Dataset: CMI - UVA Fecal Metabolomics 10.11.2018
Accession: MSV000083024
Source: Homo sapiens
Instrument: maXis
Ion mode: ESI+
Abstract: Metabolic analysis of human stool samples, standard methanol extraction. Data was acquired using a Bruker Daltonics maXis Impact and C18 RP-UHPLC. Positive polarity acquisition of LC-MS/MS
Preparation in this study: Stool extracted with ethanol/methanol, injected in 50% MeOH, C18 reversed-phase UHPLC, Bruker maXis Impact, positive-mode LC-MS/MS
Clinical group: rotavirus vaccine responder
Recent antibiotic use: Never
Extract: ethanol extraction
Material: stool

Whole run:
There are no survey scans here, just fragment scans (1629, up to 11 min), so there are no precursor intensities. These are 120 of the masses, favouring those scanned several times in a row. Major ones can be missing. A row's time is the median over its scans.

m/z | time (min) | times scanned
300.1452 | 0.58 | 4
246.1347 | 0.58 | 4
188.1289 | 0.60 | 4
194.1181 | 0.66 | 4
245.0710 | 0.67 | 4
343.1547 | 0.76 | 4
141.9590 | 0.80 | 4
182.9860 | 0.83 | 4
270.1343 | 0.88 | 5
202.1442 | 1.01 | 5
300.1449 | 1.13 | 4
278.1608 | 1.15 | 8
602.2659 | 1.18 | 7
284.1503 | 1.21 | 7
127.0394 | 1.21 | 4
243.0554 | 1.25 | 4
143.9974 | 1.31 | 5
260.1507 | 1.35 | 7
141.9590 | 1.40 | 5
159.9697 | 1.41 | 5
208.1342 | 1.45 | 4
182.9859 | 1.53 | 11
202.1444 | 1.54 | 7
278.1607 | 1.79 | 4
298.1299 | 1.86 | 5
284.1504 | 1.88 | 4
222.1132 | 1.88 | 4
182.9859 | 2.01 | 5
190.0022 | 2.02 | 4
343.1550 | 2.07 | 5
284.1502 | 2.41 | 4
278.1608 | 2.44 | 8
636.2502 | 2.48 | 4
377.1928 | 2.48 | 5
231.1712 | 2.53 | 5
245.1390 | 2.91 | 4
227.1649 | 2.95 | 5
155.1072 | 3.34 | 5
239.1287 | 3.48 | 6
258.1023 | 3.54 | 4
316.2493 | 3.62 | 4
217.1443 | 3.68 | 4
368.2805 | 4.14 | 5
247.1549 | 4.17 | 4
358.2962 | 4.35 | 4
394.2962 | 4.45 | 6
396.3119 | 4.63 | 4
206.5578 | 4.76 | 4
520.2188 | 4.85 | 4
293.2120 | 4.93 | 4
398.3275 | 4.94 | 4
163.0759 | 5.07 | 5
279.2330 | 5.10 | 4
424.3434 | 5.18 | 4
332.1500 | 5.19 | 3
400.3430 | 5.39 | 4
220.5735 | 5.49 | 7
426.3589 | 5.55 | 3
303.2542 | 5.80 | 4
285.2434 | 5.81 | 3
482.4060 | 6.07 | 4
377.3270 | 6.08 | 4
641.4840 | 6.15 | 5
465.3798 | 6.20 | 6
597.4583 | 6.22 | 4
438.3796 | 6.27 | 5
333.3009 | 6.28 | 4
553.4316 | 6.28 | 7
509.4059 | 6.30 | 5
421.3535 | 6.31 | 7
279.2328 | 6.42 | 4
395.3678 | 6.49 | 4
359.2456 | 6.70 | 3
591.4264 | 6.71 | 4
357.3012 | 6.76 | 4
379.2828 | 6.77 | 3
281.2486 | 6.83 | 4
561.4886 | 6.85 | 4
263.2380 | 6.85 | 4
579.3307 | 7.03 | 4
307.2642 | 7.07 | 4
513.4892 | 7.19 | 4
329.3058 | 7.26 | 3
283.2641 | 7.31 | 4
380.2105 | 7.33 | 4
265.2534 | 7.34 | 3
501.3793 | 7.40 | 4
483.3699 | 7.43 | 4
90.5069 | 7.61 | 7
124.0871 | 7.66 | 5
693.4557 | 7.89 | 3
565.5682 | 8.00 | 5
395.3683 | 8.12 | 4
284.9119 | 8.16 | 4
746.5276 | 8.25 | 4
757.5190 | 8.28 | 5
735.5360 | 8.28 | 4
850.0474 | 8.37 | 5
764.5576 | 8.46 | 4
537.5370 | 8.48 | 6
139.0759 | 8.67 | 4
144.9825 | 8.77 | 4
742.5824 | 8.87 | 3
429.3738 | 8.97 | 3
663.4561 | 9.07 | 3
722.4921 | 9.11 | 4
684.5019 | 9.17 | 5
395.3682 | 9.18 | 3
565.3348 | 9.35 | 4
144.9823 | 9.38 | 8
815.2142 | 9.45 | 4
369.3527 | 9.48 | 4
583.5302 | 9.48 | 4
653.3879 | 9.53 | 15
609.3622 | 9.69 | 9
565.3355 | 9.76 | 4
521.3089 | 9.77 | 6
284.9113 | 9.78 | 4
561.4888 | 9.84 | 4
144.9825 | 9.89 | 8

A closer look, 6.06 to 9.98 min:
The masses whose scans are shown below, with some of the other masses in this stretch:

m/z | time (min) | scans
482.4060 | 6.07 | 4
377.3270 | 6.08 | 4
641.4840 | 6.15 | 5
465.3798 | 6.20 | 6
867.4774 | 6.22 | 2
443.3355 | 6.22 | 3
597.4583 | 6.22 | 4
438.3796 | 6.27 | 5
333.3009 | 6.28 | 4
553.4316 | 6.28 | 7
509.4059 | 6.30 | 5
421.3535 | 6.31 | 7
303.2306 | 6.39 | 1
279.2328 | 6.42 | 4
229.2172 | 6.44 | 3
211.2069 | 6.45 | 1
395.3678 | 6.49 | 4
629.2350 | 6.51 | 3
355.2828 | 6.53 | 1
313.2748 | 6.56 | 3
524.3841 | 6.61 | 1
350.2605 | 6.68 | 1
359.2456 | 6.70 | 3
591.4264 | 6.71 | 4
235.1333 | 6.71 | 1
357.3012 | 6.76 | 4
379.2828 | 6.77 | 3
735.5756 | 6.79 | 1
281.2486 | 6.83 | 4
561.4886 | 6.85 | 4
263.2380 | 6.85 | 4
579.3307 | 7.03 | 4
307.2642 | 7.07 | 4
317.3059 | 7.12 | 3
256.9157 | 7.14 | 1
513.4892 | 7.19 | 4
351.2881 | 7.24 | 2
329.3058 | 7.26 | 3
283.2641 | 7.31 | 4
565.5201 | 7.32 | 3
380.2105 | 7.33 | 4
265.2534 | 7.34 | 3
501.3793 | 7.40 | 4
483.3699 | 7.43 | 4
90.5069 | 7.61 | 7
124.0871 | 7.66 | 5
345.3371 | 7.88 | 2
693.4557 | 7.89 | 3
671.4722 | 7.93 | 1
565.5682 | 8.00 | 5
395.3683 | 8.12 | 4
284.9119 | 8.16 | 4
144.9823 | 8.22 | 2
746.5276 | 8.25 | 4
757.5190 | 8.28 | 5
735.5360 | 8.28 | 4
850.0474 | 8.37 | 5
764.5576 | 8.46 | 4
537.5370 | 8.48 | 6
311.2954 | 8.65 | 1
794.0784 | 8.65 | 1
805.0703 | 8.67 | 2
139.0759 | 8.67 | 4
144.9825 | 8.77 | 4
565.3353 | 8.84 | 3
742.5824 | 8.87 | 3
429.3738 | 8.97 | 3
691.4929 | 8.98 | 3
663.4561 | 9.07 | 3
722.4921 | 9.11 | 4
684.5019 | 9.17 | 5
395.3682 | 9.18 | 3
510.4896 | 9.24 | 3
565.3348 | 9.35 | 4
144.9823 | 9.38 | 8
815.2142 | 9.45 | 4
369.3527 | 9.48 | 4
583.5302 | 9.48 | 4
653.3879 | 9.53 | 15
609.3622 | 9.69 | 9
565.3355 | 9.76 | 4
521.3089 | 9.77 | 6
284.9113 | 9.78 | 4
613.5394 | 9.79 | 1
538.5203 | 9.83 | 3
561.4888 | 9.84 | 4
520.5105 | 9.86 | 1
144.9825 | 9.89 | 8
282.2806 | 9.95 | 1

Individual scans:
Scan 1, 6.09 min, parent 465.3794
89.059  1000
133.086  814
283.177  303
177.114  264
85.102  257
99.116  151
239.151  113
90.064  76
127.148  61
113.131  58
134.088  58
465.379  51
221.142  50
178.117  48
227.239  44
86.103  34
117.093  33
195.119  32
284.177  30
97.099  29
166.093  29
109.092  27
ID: Likely formula C25H52O7 ([M+H]+, ion C25H53O7+). Class: Organooxygen compounds. A better scan would help confirm this.
Annotated peaks: m/z 85.102 C6H13+ | m/z 99.116 C7H15+ | m/z 127.148 C9H19+ | m/z 283.177 C12H27O7+ | m/z 465.379 C25H53O7+ (precursor)
Candidates for C25H52O7 [M+H]+, with the chance of each: CCCCCCCCCCCCCOCCOCCOCCOCCOCCOCCO (0.16) | CCCCCCCCCCCC(C)OCCOCCOCCOCCOCCOCCO (in silico) (0.08) | something else (0.76)

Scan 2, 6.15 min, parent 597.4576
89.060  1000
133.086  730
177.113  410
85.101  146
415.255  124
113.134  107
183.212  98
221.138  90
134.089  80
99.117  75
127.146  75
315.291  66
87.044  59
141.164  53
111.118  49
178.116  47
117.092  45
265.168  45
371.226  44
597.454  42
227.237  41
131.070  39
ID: Likely formula C31H64O10 ([M+H]+, ion C31H65O10+). Class: Organooxygen compounds.
Annotated peaks: m/z 85.101 C6H13+ | m/z 87.044 C4H7O2+ | m/z 89.060 C4H9O2+ | m/z 99.117 C7H15+ | m/z 111.118 C8H15+ | m/z 117.092 C6H13O2+ | m/z 133.086 C6H13O3+ | m/z 141.164 C10H21+ | m/z 183.212 C13H27+ | m/z 221.138 C10H21O5+ | m/z 227.237 C15H31O+ | m/z 415.255 C18H39O10+ | m/z 597.454 C31H65O10+ (precursor)
Candidates for C31H64O10 [M+H]+, with the chance of each: CCCCCCCCCCCCCOCCOCCOCCOCCOCCOCCOCCOCCOCCO (0.35) | CCCCCCCCCCC(C)COCCOCCOCCOCCOCCOCCOCCOCCOCCO (0.04) | CC(C)CCCCCCCCCCOCCOCCOCCOCCOCCOCCOCCOCCOCCO (0.04) | CCCCCCCC(CCCCC)OCCOCCOCCOCCOCCOCCOCCOCCOCCO (0.03) | something else (0.54)

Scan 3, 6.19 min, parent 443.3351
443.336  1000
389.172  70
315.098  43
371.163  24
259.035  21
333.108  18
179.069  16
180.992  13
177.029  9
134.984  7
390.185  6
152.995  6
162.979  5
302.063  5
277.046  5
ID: Ion formula probably C23H48NaO6+. This ion alone may not settle the call.

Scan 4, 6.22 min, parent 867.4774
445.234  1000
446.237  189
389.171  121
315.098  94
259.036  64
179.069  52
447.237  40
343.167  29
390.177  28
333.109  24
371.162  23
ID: Ion formula probably C40H78NaO14P2+.

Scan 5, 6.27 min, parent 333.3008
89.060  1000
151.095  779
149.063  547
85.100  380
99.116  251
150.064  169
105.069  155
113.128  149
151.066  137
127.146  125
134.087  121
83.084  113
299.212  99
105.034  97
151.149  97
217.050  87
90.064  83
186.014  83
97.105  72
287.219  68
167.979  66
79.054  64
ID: Likely formula C19H40O4 ([M+H]+, ion C19H41O4+).

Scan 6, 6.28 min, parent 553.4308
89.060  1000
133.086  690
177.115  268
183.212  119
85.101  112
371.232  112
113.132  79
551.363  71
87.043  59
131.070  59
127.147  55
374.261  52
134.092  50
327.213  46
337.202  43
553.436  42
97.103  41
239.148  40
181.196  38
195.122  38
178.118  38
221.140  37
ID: Ion formula probably C29H61O9+. A better scan would help confirm this.
Annotated peaks: m/z 85.101 C6H13+ | m/z 89.060 C4H9O2+ | m/z 113.132 C8H17+ | m/z 131.070 C6H11O3+ | m/z 133.086 C6H13O3+ | m/z 183.212 C13H27+ | m/z 553.436 C29H61O9+ (precursor)

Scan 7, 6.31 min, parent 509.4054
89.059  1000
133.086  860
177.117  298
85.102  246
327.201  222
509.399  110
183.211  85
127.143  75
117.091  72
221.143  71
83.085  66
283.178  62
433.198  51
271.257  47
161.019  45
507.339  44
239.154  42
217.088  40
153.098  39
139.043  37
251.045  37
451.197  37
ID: Likely formula C27H56O8 ([M+H]+, ion C27H57O8+). A better scan would help confirm this.
Annotated peaks: m/z 83.085 C6H11+ | m/z 85.102 C6H13+ | m/z 117.091 C6H13O2+ | m/z 183.211 C13H27+ | m/z 327.201 C14H31O8+
Candidates for C27H56O8 [M+H]+, with the chance of each: CCCCCCCCCCCCCOCCOCCOCCOCCOCCOCCOCCO (0.22) | CC(C)CCCCCCCCCCOCCOCCOCCOCCOCCOCCOCCO (0.09) | something else (0.69)

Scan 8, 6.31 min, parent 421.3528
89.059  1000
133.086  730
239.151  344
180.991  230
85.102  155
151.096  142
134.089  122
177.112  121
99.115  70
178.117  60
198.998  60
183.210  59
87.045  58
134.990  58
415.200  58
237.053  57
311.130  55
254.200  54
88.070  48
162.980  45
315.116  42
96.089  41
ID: Likely formula C23H48O6 ([M+H]+, ion C23H49O6+). A better scan would help confirm this.
Annotated peaks: m/z 85.102 C6H13+ | m/z 151.096 C6H15O4+
Candidates for C23H48O6 [M+H]+, with the chance of each: 2-[2-[2-[2-(2-tridecoxyethoxy)ethoxy]ethoxy]ethoxy]ethanol, CCCCCCCCCCCCCOCCOCCOCCOCCOCCO (0.35) | CCCCCCCC(CCCCC)OCCOCCOCCOCCOCCO (0.04) | CCCCCCCCC(CCCC)OCCOCCOCCOCCOCCO (0.03) | something else (0.58)

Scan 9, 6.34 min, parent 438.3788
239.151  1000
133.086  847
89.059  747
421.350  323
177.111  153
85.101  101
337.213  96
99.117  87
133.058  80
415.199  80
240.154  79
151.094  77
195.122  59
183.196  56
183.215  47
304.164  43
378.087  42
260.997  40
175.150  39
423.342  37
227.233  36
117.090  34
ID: Elutes with scan 8, and together they fit one molecule, C23H48O6, as [M+H]+ there and [M+NH4]+ here. The ion is then C23H52NO6+.
Annotated peaks: m/z 85.101 C6H13+ | m/z 99.117 C7H15+ | m/z 195.122 C8H19O5+
Candidates for C23H48O6 [M+NH4]+, with the chance of each: 2-[2-[2-[2-(2-tridecoxyethoxy)ethoxy]ethoxy]ethoxy]ethanol, CCCCCCCCCCCCCOCCOCCOCCOCCOCCO (0.10) | something else (0.90)

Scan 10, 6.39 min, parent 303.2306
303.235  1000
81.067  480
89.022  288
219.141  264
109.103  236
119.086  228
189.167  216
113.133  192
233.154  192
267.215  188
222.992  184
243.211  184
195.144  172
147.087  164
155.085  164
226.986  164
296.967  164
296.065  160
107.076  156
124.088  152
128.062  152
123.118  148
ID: Fragments with one fitting formula: 119.086 C9H11+, 113.133 C8H17+.

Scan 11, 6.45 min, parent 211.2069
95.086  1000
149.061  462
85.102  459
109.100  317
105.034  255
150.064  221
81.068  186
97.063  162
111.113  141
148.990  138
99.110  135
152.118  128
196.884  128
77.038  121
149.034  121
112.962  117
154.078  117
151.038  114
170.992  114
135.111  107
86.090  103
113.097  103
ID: Ion formula C14H27O+; adduct and structure open. A better scan would help confirm this.

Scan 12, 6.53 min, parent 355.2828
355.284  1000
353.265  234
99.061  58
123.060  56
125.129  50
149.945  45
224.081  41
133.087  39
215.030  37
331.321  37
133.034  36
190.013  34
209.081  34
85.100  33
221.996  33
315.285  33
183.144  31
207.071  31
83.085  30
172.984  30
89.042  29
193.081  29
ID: Ion formula probably C19H40NaO4+. This ion alone may not settle the call.

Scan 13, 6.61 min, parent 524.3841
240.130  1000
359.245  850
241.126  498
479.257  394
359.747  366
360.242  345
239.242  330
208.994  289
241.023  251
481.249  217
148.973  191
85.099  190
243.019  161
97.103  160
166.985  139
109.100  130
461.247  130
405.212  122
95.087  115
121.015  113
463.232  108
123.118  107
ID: Not annotated.

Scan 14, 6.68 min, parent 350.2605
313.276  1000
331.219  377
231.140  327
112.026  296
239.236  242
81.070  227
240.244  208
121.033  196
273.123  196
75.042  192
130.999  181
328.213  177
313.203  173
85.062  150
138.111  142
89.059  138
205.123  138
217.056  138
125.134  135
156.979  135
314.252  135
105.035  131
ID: Fragments with one fitting formula: 89.059 C4H9O2+, 81.070 C6H9+.

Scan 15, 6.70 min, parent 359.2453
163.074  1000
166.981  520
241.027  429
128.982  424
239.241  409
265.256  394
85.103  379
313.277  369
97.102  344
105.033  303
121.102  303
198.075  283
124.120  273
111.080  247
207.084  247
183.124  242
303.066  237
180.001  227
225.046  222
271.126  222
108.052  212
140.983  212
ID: Fragments with one fitting formula: 121.102 C9H13+.

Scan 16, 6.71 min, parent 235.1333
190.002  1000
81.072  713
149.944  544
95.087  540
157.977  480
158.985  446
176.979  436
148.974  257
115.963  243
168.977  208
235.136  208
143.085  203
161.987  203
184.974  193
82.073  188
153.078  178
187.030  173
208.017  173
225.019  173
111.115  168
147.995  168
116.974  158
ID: Fragments with one fitting formula: 143.085 C11H11+.

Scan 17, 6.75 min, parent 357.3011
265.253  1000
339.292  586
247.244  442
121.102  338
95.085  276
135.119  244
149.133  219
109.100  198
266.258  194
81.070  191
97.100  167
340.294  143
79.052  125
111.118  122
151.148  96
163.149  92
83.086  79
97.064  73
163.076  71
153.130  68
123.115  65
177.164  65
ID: MG 18:1, C21H40O4, [M+H]+ (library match). (monoacylglycerol).
Annotated peaks: m/z 81.070 C6H9+ | m/z 83.086 C6H11+ | m/z 95.085 C7H11+ | m/z 97.100 C7H13+ | m/z 111.118 C8H15+ | m/z 121.102 C9H13+ | m/z 149.133 C11H17+ | m/z 151.148 C11H19+ | m/z 163.149 C12H19+ | m/z 177.164 C13H21+ | m/z 265.253 C18H33O+

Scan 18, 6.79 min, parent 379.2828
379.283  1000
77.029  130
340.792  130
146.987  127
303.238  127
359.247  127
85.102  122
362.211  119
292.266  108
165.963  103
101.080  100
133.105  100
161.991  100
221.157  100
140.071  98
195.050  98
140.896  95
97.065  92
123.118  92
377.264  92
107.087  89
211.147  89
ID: Comes out with scan 17, and together they fit one molecule, C21H40O4, as [M+H]+ there and [M+Na]+ here. That would make the ion C21H40NaO4+.

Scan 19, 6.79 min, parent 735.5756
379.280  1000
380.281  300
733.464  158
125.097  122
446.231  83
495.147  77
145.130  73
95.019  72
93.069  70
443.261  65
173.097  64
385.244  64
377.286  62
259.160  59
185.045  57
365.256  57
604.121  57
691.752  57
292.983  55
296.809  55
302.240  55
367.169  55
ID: Appears at about the same time as scan 17, and the two masses fit one molecule, C21H40O4, as [M+H]+ there and [2M+Na]+ here. So this ion is probably C42H80NaO8+.

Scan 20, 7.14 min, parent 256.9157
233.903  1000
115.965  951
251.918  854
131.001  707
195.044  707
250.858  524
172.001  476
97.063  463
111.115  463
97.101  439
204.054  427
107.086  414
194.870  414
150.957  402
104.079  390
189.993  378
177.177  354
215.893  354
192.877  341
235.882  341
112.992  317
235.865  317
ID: Not annotated.

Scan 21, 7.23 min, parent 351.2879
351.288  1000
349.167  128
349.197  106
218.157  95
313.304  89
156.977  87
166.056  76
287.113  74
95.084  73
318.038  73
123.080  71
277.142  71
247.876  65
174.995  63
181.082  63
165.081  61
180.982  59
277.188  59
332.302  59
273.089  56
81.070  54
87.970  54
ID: Ion formula C20H40NaO3+; adduct and structure open. This ion alone may not settle the call.

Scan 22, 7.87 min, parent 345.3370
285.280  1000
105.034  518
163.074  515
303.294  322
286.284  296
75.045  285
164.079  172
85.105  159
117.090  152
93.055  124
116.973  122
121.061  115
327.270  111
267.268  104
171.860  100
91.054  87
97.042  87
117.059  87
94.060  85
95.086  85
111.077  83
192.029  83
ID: Ion formula probably C21H45O3+.

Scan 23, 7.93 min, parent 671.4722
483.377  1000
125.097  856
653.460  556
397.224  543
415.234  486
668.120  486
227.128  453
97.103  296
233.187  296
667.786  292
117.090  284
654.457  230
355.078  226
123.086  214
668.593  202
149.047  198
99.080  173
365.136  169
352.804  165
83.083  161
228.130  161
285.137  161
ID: Ion formula probably C37H67O10+. A better scan would help confirm this. Much of the strong signal is not assigned to this ion.

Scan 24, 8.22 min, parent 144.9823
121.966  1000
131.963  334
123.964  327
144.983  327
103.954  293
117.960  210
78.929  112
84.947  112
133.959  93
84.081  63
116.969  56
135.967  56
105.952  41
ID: Reads as inorganic or metal-containing ion.

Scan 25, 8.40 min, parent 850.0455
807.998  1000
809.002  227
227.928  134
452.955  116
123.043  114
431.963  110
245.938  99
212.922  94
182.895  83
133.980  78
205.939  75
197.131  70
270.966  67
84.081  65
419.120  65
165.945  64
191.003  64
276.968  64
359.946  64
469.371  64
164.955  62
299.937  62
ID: Mass differences fit C3H6 to 807.998. Fragments with one fitting formula: 84.081 C5H10N+.

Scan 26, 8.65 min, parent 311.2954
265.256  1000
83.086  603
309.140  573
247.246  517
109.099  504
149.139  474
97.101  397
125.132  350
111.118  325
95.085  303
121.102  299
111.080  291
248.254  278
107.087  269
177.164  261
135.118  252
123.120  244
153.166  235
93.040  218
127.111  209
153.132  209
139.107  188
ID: Ion formula C20H39O2+; adduct and structure open. Much of the strong signal is not assigned to this ion.

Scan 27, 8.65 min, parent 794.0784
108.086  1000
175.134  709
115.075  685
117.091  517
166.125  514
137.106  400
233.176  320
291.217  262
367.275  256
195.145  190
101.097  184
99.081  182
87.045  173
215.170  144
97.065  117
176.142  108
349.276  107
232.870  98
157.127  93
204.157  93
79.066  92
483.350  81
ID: Fragments with one fitting formula: 117.091 C6H13O2+, 99.081 C6H11O+, 87.045 C4H7O2+.

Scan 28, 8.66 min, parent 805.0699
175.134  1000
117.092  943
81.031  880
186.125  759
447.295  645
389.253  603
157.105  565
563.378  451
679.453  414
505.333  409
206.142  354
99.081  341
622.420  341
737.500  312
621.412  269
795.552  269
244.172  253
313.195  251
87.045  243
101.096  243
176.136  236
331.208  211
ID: Fragments with one fitting formula: 101.096 C6H13O+, 99.081 C6H11O+.

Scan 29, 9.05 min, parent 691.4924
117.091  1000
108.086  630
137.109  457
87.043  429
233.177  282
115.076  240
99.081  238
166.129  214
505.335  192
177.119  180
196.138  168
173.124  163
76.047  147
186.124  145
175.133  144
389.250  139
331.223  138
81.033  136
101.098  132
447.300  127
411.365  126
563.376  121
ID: Fragments with one fitting formula: 117.091 C6H13O2+, 115.076 C6H11O2+, 99.081 C6H11O+.

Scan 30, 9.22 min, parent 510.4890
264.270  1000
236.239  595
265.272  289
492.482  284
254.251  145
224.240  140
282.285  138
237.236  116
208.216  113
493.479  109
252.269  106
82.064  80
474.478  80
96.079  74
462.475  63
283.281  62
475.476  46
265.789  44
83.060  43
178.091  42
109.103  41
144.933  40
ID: Ion formula C32H64NO3+; adduct and structure open. A better scan would help confirm this.

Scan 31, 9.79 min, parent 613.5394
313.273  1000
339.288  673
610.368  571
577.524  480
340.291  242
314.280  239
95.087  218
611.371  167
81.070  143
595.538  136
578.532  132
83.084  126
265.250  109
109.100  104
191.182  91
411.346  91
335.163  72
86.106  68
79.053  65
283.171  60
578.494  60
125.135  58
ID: Fragments with one fitting formula: 81.070 C6H9+.

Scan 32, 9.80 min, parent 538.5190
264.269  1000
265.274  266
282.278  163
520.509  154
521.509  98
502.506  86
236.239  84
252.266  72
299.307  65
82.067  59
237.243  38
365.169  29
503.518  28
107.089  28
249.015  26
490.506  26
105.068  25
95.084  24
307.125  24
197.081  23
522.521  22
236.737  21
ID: Fragments are those of a ceramide. Mass fits Cer 18:1;O2/16:0, C34H67NO3, as [M+H]+. Double-bond positions are not determined.
Annotated peaks: m/z 264.269 C18H34N+ | m/z 520.509 C34H66NO2+

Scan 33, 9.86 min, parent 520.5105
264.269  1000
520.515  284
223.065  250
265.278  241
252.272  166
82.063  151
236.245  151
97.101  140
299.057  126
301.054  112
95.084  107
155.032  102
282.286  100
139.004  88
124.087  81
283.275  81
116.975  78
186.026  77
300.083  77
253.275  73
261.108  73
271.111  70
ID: Comes out with scan 32, and together they fit one molecule, C34H67NO3, as [M+H]+ there and [M+H-H2O]+ here. So this ion is probably C34H66NO2+.

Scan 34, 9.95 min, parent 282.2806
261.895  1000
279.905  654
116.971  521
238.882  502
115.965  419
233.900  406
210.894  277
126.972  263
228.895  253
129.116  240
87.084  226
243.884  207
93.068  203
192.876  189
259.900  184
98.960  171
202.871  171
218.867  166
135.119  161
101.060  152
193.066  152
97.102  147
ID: Ion formula probably C18H36NO+. Possibly formed in the source. Much of the strong signal is not assigned to this ion.

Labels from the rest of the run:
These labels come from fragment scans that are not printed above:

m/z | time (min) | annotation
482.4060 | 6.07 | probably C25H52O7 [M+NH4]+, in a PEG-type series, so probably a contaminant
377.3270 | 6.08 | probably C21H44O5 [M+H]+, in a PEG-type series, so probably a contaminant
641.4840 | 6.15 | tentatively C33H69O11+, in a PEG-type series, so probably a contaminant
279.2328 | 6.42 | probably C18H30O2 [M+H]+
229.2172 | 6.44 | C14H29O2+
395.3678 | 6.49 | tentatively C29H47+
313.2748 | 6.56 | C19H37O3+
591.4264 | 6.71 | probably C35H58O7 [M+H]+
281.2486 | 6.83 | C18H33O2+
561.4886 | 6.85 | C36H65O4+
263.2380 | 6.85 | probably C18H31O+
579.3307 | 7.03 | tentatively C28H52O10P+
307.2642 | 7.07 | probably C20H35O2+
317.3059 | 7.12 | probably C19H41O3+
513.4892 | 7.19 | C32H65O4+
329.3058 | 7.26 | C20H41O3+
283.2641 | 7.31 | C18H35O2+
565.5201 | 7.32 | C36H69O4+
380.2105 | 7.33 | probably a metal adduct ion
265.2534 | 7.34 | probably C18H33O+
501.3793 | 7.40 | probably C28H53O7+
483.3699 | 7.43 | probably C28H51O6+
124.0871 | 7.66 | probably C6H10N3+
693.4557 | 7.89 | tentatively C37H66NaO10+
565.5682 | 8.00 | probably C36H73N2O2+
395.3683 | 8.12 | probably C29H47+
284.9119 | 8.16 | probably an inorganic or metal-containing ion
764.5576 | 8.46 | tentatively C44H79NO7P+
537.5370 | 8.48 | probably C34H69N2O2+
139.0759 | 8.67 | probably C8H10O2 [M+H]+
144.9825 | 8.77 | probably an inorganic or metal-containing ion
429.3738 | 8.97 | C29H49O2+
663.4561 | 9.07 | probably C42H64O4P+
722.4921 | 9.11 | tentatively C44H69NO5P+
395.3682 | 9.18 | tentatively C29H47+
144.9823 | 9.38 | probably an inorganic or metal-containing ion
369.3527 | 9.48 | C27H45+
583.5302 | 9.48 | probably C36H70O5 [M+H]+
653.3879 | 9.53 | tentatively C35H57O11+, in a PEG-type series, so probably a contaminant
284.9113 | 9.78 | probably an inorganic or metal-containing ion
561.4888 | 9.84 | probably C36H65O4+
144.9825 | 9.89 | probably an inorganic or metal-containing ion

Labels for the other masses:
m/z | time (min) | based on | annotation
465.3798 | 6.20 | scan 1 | probably C25H52O7 [M+H]+, in a PEG-type series, so probably a contaminant
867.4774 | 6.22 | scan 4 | tentatively C40H78NaO14P2+
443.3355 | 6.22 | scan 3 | tentatively C23H48NaO6+
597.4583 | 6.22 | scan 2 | probably C31H64O10 [M+H]+, in a PEG-type series, so probably a contaminant
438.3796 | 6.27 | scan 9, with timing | probably [M+NH4]+ of the molecule that gives 421.3535 (C23H48O6), in a PEG-type series, so probably a contaminant
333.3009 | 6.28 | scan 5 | probably C19H40O4 [M+H]+, in a PEG-type series, so probably a contaminant
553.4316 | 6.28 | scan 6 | tentatively C29H61O9+, in a PEG-type series, so probably a contaminant
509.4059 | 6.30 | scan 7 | probably C27H56O8 [M+H]+, in a PEG-type series, so probably a contaminant
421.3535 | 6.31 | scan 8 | probably C23H48O6 [M+H]+, in a PEG-type series, so probably a contaminant
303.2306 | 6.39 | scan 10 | unlabelled
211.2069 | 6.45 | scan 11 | probably C14H27O+
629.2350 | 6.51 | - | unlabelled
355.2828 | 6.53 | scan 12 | tentatively C19H40NaO4+
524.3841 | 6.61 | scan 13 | unlabelled
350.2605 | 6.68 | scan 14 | unlabelled
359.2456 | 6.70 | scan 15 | unlabelled
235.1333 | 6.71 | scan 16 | unlabelled
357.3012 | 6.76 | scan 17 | putatively MG 18:1, C21H40O4 [M+H]+
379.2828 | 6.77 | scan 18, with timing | probably [M+Na]+ of the molecule that gives 357.3012 (putatively MG 18:1)
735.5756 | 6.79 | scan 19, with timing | probably [2M+Na]+ of the molecule that gives 357.3012 (putatively MG 18:1)
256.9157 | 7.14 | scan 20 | unlabelled
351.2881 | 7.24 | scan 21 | probably C20H40NaO3+
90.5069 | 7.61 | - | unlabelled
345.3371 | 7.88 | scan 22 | tentatively C21H45O3+
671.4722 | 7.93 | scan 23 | tentatively C37H67O10+ (the spectrum may be mixed)
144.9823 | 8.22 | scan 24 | probably an inorganic or metal-containing ion
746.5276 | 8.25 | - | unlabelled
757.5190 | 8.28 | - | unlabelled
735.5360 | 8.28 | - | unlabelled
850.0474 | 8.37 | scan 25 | unlabelled
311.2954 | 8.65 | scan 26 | probably C20H39O2+ (the spectrum may be mixed)
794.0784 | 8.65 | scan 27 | unlabelled
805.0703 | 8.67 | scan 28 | unlabelled
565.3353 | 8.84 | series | probably a PEG-type polymer or detergent, in a series with steps of C2H4O
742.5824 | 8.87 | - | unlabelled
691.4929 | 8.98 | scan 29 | unlabelled
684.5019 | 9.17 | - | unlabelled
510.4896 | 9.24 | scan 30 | probably C32H64NO3+
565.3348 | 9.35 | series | probably a PEG-type polymer or detergent, in a series with steps of C2H4O
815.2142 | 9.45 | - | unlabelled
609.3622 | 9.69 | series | probably a PEG-type polymer or detergent, in a series with steps of C2H4O
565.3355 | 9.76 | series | probably a PEG-type polymer or detergent, in a series with steps of C2H4O
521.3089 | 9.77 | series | probably a PEG-type polymer or detergent, in a series with steps of C2H4O
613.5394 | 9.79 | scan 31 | unlabelled
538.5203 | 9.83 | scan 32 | Cer 18:1;O2/16:0, C34H67NO3 [M+H]+
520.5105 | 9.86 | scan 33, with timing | probably [M+H-H2O]+ of the molecule that gives 538.5203 (Cer 18:1;O2/16:0)
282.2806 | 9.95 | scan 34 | tentatively C18H36NO+ (the spectrum may be mixed)

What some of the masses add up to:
- At 6.31 min, 2 masses probably come from one molecule, C23H48O6, in a PEG-type series, so probably a contaminant: 421.3535 [M+H]+ and 438.3796 [M+NH4]+.
- At 6.76 min, 3 masses probably come from one molecule, putatively MG 18:1 (C21H40O4): 357.3012 [M+H]+, 379.2828 [M+Na]+ and 735.5756 [2M+Na]+.
- At 9.83 min, 2 masses probably come from one molecule, Cer 18:1;O2/16:0 (C34H67NO3): 538.5203 [M+H]+ and 520.5105 [M+H-H2O]+.